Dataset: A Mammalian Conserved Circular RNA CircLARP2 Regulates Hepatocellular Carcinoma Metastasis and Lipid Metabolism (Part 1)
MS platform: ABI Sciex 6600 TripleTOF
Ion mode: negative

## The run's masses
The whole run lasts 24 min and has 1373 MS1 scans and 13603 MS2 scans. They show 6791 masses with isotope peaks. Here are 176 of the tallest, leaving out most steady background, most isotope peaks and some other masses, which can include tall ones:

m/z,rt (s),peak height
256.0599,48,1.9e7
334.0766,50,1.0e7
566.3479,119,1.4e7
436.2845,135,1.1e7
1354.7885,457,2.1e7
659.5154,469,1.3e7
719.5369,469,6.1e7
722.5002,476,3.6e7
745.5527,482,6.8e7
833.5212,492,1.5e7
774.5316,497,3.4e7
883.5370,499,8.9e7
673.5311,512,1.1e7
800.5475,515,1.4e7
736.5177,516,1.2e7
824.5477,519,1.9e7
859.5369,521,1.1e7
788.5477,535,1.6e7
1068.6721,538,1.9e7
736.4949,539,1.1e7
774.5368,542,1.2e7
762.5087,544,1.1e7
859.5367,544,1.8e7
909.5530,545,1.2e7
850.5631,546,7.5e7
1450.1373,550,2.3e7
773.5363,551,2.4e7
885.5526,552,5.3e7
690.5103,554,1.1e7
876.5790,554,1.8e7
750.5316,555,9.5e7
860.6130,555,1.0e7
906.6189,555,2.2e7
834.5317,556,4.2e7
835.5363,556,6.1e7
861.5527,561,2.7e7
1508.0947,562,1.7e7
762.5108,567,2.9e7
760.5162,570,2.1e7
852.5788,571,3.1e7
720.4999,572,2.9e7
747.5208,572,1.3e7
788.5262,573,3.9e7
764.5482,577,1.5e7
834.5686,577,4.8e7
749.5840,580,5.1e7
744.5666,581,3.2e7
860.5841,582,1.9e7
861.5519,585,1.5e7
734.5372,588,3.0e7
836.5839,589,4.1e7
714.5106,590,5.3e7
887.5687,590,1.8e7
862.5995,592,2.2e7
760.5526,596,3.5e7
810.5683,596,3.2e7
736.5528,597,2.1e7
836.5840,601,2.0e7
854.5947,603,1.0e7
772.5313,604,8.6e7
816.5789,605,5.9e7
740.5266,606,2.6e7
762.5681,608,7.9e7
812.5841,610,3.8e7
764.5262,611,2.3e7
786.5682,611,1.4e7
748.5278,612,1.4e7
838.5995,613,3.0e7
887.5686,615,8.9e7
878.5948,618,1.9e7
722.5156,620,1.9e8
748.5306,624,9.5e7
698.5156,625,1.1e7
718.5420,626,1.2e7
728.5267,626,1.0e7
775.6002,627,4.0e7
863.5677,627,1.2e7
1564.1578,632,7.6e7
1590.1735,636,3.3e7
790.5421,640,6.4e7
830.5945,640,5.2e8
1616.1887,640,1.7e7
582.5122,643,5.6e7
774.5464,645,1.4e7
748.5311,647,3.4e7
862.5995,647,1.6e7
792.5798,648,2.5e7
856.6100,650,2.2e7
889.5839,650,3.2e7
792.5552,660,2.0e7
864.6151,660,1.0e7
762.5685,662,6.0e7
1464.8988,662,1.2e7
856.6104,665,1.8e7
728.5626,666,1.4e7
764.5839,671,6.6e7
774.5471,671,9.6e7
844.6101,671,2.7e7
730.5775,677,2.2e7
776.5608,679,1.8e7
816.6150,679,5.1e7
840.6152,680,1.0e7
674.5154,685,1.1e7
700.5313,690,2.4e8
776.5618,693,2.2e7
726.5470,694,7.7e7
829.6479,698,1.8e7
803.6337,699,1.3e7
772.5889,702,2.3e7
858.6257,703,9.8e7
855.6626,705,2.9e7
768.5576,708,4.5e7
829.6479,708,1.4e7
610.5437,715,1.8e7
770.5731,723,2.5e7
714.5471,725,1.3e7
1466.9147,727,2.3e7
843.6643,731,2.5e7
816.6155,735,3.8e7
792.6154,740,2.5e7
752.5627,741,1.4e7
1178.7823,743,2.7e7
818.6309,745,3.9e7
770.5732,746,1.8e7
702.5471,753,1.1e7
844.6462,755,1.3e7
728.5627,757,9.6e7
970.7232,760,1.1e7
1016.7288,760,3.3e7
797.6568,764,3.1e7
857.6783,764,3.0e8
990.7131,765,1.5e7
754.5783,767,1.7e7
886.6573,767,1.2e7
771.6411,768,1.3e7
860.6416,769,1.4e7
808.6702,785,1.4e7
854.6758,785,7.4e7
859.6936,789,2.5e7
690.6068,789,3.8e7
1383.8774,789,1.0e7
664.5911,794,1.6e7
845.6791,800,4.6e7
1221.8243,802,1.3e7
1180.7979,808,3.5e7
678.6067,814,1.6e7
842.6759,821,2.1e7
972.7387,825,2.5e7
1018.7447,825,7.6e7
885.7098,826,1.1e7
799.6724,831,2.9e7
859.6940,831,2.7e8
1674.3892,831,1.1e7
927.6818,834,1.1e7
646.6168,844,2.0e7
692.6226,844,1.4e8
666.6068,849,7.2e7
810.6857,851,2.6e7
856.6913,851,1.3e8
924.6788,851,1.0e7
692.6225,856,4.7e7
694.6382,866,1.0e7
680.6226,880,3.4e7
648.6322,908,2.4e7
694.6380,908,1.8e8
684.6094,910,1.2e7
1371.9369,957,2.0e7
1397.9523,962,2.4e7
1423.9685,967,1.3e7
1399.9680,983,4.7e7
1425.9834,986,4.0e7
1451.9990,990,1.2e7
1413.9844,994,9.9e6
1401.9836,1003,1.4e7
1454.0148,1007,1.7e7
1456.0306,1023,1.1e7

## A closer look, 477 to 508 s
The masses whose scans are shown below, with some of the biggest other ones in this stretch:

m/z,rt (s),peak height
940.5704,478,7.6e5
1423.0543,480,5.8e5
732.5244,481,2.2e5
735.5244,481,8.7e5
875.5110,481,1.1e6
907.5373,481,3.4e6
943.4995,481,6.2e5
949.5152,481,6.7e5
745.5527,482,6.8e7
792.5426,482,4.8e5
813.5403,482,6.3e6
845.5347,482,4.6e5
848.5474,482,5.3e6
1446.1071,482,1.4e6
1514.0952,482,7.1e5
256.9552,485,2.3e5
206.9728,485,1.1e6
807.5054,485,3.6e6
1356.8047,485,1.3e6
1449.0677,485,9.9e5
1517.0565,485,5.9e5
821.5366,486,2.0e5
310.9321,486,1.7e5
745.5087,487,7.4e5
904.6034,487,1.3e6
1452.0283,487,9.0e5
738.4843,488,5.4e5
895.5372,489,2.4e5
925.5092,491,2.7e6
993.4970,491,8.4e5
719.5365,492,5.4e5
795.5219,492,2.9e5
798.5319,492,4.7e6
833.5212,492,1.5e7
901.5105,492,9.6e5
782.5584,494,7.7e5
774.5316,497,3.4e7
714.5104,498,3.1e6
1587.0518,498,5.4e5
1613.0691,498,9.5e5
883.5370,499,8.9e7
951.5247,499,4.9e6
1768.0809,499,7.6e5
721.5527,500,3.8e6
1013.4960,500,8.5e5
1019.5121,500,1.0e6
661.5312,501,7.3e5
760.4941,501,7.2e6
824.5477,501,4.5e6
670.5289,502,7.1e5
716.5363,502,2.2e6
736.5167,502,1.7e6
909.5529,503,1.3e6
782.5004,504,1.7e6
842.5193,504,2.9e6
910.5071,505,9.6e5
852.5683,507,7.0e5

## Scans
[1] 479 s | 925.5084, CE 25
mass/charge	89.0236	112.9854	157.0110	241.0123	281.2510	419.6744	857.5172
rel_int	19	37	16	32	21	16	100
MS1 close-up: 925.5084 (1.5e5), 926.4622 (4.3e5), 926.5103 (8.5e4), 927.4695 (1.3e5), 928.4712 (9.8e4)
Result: Tentatively the lipid PI 36:4 (C45H79O13P, [M-H+HCOONa]-). This ion alone may not settle the call. Confidence 0.60.
Peak formulas, by exact mass:
  112.9854: C2H2NaO4-

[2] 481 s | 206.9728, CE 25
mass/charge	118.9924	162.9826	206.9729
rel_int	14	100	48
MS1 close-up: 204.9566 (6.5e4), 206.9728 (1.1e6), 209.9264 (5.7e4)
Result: Likely inorganic or metal-containing ion. A better scan would help confirm this. Confidence 0.78.

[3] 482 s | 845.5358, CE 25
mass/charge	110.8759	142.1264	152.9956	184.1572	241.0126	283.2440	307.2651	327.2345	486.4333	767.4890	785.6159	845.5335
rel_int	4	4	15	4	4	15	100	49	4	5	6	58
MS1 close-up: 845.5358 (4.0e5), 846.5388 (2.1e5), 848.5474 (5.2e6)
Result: Fragments are those of a phosphatidylglycerol (or its isomer BMP). Mass fits PG 20:2_22:6, C48H79O10P, as [M-H]-.
Peak formulas, by exact mass:
  152.9956: C3H6O5P-
  241.0126: C6H10O8P-
  283.2440: C21H31-
  307.2651: C20H35O2-
  327.2345: C22H31O2-
  767.4890: C42H72O10P- (C6H6 lost)
  845.5335: C48H78O10P- (precursor)

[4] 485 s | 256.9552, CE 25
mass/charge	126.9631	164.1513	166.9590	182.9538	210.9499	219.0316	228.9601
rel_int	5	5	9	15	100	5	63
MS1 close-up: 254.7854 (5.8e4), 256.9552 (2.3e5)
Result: Likely inorganic or metal-containing ion. Confidence 0.80.

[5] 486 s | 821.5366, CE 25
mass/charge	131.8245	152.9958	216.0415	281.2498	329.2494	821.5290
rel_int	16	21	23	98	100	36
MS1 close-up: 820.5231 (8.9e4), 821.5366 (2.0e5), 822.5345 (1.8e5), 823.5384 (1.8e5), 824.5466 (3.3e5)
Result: Fragments are those of a phosphatidylglycerol (or its isomer BMP). Mass fits PG 18:1_22:5, C46H79O10P, as [M-H]-.
Peak formulas, by exact mass:
  152.9958: C3H6O5P-
  281.2498: C18H33O2-
  329.2494: C22H33O2-
  821.5290: C46H78O10P- (precursor)

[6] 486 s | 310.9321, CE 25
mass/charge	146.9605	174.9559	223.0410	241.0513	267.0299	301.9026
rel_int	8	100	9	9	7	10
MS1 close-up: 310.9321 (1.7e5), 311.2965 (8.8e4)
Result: Likely inorganic or metal-containing ion. Confidence 0.65.

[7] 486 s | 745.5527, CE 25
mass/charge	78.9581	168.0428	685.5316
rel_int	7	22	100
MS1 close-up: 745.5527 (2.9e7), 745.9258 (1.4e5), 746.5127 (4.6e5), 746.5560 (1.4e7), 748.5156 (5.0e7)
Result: Fragments are those of a sphingomyelin. Mass fits SM 34:2;O2, C39H77N2O6P, as [M+HCOO]-.
Peak formulas, by exact mass:
  168.0428: C4H11NO4P-
  685.5316: C38H74N2O6P- (C2H4O2 lost)

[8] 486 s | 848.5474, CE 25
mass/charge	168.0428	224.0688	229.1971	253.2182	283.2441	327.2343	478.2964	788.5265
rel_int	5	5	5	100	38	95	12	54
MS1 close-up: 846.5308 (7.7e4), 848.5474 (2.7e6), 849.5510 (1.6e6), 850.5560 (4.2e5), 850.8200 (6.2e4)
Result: Level 3: PC 16:1_22:6 | C46H78NO8P | [M+HCOO]-.
Peak formulas, by exact mass:
  168.0428: C4H11NO4P-
  229.1971: C17H25-
  253.2182: C16H29O2-
  283.2441: C21H31-
  327.2343: C22H31O2-
  788.5265: C45H75NO8P- (C2H4O2 lost)

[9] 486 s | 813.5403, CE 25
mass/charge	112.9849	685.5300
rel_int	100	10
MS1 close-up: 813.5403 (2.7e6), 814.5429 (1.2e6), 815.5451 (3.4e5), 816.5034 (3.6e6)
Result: Appears at about the same time as scan 7, and the two masses fit one molecule, C39H77N2O6P, as [M+HCOO]- there and [M+HCOO+HCOONa]- here. The ion is then C41H79N2NaO10P-.

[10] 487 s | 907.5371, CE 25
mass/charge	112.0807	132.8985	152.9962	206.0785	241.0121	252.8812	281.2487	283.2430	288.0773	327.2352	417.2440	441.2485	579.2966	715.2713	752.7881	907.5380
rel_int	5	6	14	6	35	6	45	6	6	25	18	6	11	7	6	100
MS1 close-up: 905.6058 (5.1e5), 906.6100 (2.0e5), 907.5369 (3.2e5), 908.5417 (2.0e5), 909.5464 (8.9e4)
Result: The fragments point to phosphatidylinositol: PI 18:1_22:6, C49H81O13P, [M-H]-.
Peak formulas, by exact mass:
  152.9962: C3H6O5P-
  241.0121: C6H10O8P-
  281.2487: C18H33O2-
  283.2430: C21H31-
  288.0773: C12H17O6P-•
  417.2440: C28H33O3-
  579.2966: C27H48O11P-
  907.5380: C49H80O13P- (precursor)

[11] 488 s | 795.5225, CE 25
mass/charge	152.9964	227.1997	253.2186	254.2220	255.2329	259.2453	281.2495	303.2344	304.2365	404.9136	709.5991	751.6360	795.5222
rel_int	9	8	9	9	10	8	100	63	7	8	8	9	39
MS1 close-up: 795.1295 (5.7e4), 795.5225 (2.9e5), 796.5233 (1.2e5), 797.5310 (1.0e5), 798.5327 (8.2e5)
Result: Lipid: PG 18:1_20:4 (C44H77O10P, [M-H]-). Double-bond positions are not determined.
Peak formulas, by exact mass:
  152.9964: C3H6O5P-
  253.2186: C16H29O2-
  255.2329: C16H31O2-
  281.2495: C18H33O2-
  303.2344: C20H31O2-
  795.5222: C44H76O10P- (precursor)

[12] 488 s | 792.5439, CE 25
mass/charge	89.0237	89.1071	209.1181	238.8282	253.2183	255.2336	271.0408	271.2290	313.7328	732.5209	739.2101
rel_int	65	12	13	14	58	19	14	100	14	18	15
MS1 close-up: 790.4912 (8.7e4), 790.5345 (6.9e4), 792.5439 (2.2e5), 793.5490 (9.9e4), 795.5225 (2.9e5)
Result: Likely formula C40H78NO9P ([M+HCOO]-, ion C41H79NO11P-). Confidence 0.82.
Peak formulas, by exact mass:
  89.0237: C3H5O3-
  209.1181: C12H17O3-
  253.2183: C16H29O2-
  255.2336: C16H31O2-
  271.2290: C16H31O3-
  732.5209: C39H75NO9P- (C2H4O2 lost)

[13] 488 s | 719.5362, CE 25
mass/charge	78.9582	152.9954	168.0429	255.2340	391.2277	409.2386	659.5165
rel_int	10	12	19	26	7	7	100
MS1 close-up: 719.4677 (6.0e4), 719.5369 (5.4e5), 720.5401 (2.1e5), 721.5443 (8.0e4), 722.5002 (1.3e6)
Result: Lipid: SM 32:1;O2 (C37H75N2O6P, [M+HCOO]-). Only the total of carbons and double bonds is known.
Peak formulas, by exact mass:
  168.0429: C4H11NO4P-
  255.2340: C16H31O2-
  391.2277: C19H36O6P-
  659.5165: C36H72N2O6P- (C2H4O2 lost)

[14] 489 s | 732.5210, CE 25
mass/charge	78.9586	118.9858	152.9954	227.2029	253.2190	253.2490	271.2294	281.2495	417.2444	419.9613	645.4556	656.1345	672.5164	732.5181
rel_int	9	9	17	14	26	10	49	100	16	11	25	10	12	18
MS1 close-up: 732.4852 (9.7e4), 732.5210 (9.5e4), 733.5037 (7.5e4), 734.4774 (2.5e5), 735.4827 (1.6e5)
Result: Ion formula probably C39H75NO9P-. This ion alone may not settle the call. Confidence 0.72. The spectrum may be mixed.
Peak formulas, by exact mass:
  78.9586: O3P-
  152.9954: C3H6O5P-
  227.2029: C14H27O2-
  253.2190: C16H29O2-
  271.2294: C16H31O3-
  281.2495: C18H33O2-
  645.4556: C38H64NO5P-•
  732.5181: C39H75NO9P- (precursor)

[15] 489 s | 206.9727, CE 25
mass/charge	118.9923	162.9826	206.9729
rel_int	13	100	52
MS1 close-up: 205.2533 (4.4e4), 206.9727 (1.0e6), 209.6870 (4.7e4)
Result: Likely inorganic or metal-containing ion. Confidence 0.80.

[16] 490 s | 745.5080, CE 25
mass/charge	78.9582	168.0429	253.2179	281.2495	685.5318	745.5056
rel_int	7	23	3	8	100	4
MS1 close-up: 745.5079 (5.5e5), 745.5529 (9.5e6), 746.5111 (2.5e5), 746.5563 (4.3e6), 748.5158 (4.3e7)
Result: Ion formula probably C40H74O10P-. A better scan would help confirm this. The spectrum may be mixed.

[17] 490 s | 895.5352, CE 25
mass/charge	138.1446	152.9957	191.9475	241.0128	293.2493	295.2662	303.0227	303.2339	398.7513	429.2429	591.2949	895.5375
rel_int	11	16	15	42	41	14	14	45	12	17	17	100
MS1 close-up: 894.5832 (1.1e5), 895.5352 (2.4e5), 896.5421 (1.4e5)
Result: Fragments are those of a phosphatidylinositol. Mass fits PI 19:2_20:4, C48H81O13P, as [M-H]-.
Peak formulas, by exact mass:
  152.9957: C3H6O5P-
  191.9475: C4HO7P-•
  241.0128: C6H10O8P-
  293.2493: C19H33O2-
  303.2339: C20H31O2-
  429.2429: C22H38O6P-
  591.2949: C28H48O11P-
  895.5375: C48H80O13P- (precursor)

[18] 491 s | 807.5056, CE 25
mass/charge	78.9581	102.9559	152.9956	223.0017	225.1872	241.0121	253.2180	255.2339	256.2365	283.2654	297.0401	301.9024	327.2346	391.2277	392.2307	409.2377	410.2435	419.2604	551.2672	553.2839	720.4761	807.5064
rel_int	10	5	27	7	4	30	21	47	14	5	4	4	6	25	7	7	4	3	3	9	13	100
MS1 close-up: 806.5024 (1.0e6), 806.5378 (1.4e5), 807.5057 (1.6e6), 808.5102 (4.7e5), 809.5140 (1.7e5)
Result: PI 16:0_16:1, C41H77O13P, [M-H]-; phosphatidylinositol by its class-specific fragments. Double-bond positions are not determined.
Peak formulas, by exact mass:
  152.9956: C3H6O5P-
  223.0017: C6H8O7P-
  225.1872: C14H25O2-
  241.0121: C6H10O8P-
  253.2180: C16H29O2-
  255.2339: C16H31O2-
  283.2654: C18H35O2-
  327.2346: C22H31O2-
  391.2277: C19H36O6P-
  409.2377: C19H38O7P-
  419.2604: C28H35O3-
  807.5064: C41H76O13P- (precursor)

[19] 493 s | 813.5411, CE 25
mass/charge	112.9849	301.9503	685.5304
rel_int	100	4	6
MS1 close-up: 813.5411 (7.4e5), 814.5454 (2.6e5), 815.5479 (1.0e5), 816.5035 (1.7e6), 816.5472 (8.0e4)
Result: Appears at about the same time as scan 7, and together they fit one molecule, C39H77N2O6P, as [M+HCOO]- there and [M+HCOO+HCOONa]- here. So this ion is probably C41H79N2NaO10P-.

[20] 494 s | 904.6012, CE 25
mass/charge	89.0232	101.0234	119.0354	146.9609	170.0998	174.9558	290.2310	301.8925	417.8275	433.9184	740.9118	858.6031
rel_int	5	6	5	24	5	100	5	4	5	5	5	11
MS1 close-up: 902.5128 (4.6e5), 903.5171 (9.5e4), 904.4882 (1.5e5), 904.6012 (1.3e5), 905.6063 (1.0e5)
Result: Composition C47H86NO15-; not identified further. A better scan would help confirm this. Some main peaks are unassigned, so the spectrum may be mixed. The spectrum may be mixed.

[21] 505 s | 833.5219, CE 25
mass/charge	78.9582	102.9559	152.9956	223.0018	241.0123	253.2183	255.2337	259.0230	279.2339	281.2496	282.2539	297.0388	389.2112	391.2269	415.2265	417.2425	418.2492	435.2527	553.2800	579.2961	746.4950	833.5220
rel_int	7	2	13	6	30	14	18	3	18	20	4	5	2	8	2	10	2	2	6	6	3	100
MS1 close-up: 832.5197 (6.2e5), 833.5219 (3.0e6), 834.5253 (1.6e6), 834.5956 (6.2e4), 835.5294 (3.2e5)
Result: Fragments are those of a phosphatidylinositol. Mass fits PI 34:2, C43H79O13P, as [M-H]-. Sum composition; the individual chains are not resolved.
Peak formulas, by exact mass:
  152.9956: C3H6O5P-
  223.0018: C6H8O7P-
  241.0123: C6H10O8P-
  253.2183: C16H29O2-
  255.2337: C16H31O2-
  259.0230: C6H12O9P-
  279.2339: C18H31O2-
  281.2496: C18H33O2-
  297.0388: C9H14O9P-
  389.2112: C19H34O6P-
  391.2269: C19H36O6P-
  415.2265: C21H36O6P-
  417.2425: C21H38O6P-
  435.2527: C21H40O7P-
  553.2800: C25H46O11P-
  579.2961: C27H48O11P-
  833.5220: C43H78O13P- (precursor)

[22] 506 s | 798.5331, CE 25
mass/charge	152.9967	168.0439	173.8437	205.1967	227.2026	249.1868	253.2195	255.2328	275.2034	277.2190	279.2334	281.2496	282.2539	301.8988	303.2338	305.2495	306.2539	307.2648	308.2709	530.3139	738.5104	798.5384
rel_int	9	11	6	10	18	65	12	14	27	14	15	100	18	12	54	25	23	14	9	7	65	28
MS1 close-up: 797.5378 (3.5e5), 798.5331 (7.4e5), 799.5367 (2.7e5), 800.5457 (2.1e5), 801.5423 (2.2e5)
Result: Level 3: PC 16:3_18:1 | C42H76NO8P | [M+HCOO]-. Double-bond positions are not determined.
Peak formulas, by exact mass:
  152.9967: C3H6O5P-
  168.0439: C4H11NO4P-
  205.1967: C15H25-
  227.2026: C14H27O2-
  249.1868: C16H25O2-
  255.2328: C16H31O2-
  275.2034: C18H27O2-
  277.2190: C18H29O2-
  279.2334: C18H31O2-
  281.2496: C18H33O2-
  303.2338: C20H31O2-
  305.2495: C20H33O2-
  307.2648: C20H35O2-
  738.5104: C41H73NO8P- (C2H4O2 lost)
  798.5384: C43H77NO10P- (precursor)

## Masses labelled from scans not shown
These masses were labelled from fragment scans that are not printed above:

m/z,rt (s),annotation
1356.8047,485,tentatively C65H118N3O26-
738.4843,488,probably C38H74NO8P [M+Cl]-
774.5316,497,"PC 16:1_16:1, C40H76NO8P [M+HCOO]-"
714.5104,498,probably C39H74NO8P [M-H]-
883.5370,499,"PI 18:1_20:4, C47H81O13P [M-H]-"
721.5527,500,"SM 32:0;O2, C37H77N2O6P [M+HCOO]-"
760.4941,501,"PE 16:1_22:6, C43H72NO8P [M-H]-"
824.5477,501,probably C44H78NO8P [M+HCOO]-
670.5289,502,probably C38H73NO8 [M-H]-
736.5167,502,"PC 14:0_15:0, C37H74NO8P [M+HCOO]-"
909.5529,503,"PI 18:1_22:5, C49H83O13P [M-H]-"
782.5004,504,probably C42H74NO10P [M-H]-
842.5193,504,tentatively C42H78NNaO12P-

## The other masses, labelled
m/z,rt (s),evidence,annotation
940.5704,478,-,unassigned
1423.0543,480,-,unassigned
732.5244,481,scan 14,tentatively C39H75NO9P- (the spectrum may be mixed)
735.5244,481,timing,probably [M+Cl]- of the molecule that gives 745.5527 (SM 34:2;O2)
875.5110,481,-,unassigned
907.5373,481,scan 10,"PI 18:1_22:6, C49H81O13P [M-H]-"
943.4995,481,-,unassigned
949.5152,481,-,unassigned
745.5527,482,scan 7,"SM 34:2;O2, C39H77N2O6P [M+HCOO]-"
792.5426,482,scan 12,probably C40H78NO9P [M+HCOO]-
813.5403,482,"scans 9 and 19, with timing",probably [M+HCOO+HCOONa]- of the molecule that gives 745.5527 (SM 34:2;O2)
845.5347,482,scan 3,"PG 20:2_22:6 or its isomer BMP, C48H79O10P [M-H]-"
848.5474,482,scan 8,"PC 16:1_22:6, C46H78NO8P [M+HCOO]-"
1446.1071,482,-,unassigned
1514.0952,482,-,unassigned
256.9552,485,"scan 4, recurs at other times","probably an inorganic or metal-containing ion (perhaps background, or a peak's tail)"
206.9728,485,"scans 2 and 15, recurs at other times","probably an inorganic or metal-containing ion (perhaps background, or a peak's tail)"
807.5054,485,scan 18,"PI 16:0_16:1, C41H77O13P [M-H]-"
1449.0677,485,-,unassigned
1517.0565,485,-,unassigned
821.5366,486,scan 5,"PG 18:1_22:5 or its isomer BMP, C46H79O10P [M-H]-"
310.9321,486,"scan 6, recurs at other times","probably an inorganic or metal-containing ion (perhaps background, or a peak's tail)"
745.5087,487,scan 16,tentatively C40H74O10P- (the spectrum may be mixed)
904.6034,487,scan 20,probably C47H86NO15- (the spectrum may be mixed)
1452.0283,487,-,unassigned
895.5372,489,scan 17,"PI 19:2_20:4, C48H81O13P [M-H]-"
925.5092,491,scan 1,"tentatively PI 36:4, C45H79O13P [M-H+HCOONa]-"
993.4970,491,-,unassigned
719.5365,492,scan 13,"SM 32:1;O2, C37H75N2O6P [M+HCOO]-"
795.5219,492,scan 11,"PG 18:1_20:4 or its isomer BMP, C44H77O10P [M-H]-"
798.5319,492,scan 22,"PC 16:3_18:1, C42H76NO8P [M+HCOO]-"
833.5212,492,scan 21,"PI 34:2, C43H79O13P [M-H]-"
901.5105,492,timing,probably [M-H+HCOONa]- of the molecule that gives 833.5212 (PI 34:2)
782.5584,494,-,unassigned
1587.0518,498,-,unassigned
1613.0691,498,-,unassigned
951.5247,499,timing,probably [M-H+HCOONa]- of the molecule that gives 883.5370 (PI 18:1_20:4)
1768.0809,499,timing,probably [2M-H]- of the molecule that gives 883.5370 (PI 18:1_20:4)
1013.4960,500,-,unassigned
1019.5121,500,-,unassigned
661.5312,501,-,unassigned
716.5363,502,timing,probably [M+HCOO]- of the molecule that gives 670.5289 (C38H73NO8)
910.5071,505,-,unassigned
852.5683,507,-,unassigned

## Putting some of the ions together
- At 482 s, 3 masses probably come from one molecule, SM 34:2;O2 (C39H77N2O6P): 745.5527 [M+HCOO]-, 735.5244 [M+Cl]- and 813.5403 [M+HCOO+HCOONa]-.
- At 492 s, 2 masses probably come from one molecule, PI 34:2 (C43H79O13P): 833.5212 [M-H]- and 901.5105 [M-H+HCOONa]-.
- At 499 s, 3 masses probably come from one molecule, PI 18:1_20:4 (C47H81O13P): 883.5370 [M-H]-, 951.5247 [M-H+HCOONa]- and 1768.0809 [2M-H]-.
- At 502 s, 2 masses probably come from one molecule, C38H73NO8: 670.5289 [M-H]- and 716.5363 [M+HCOO]-.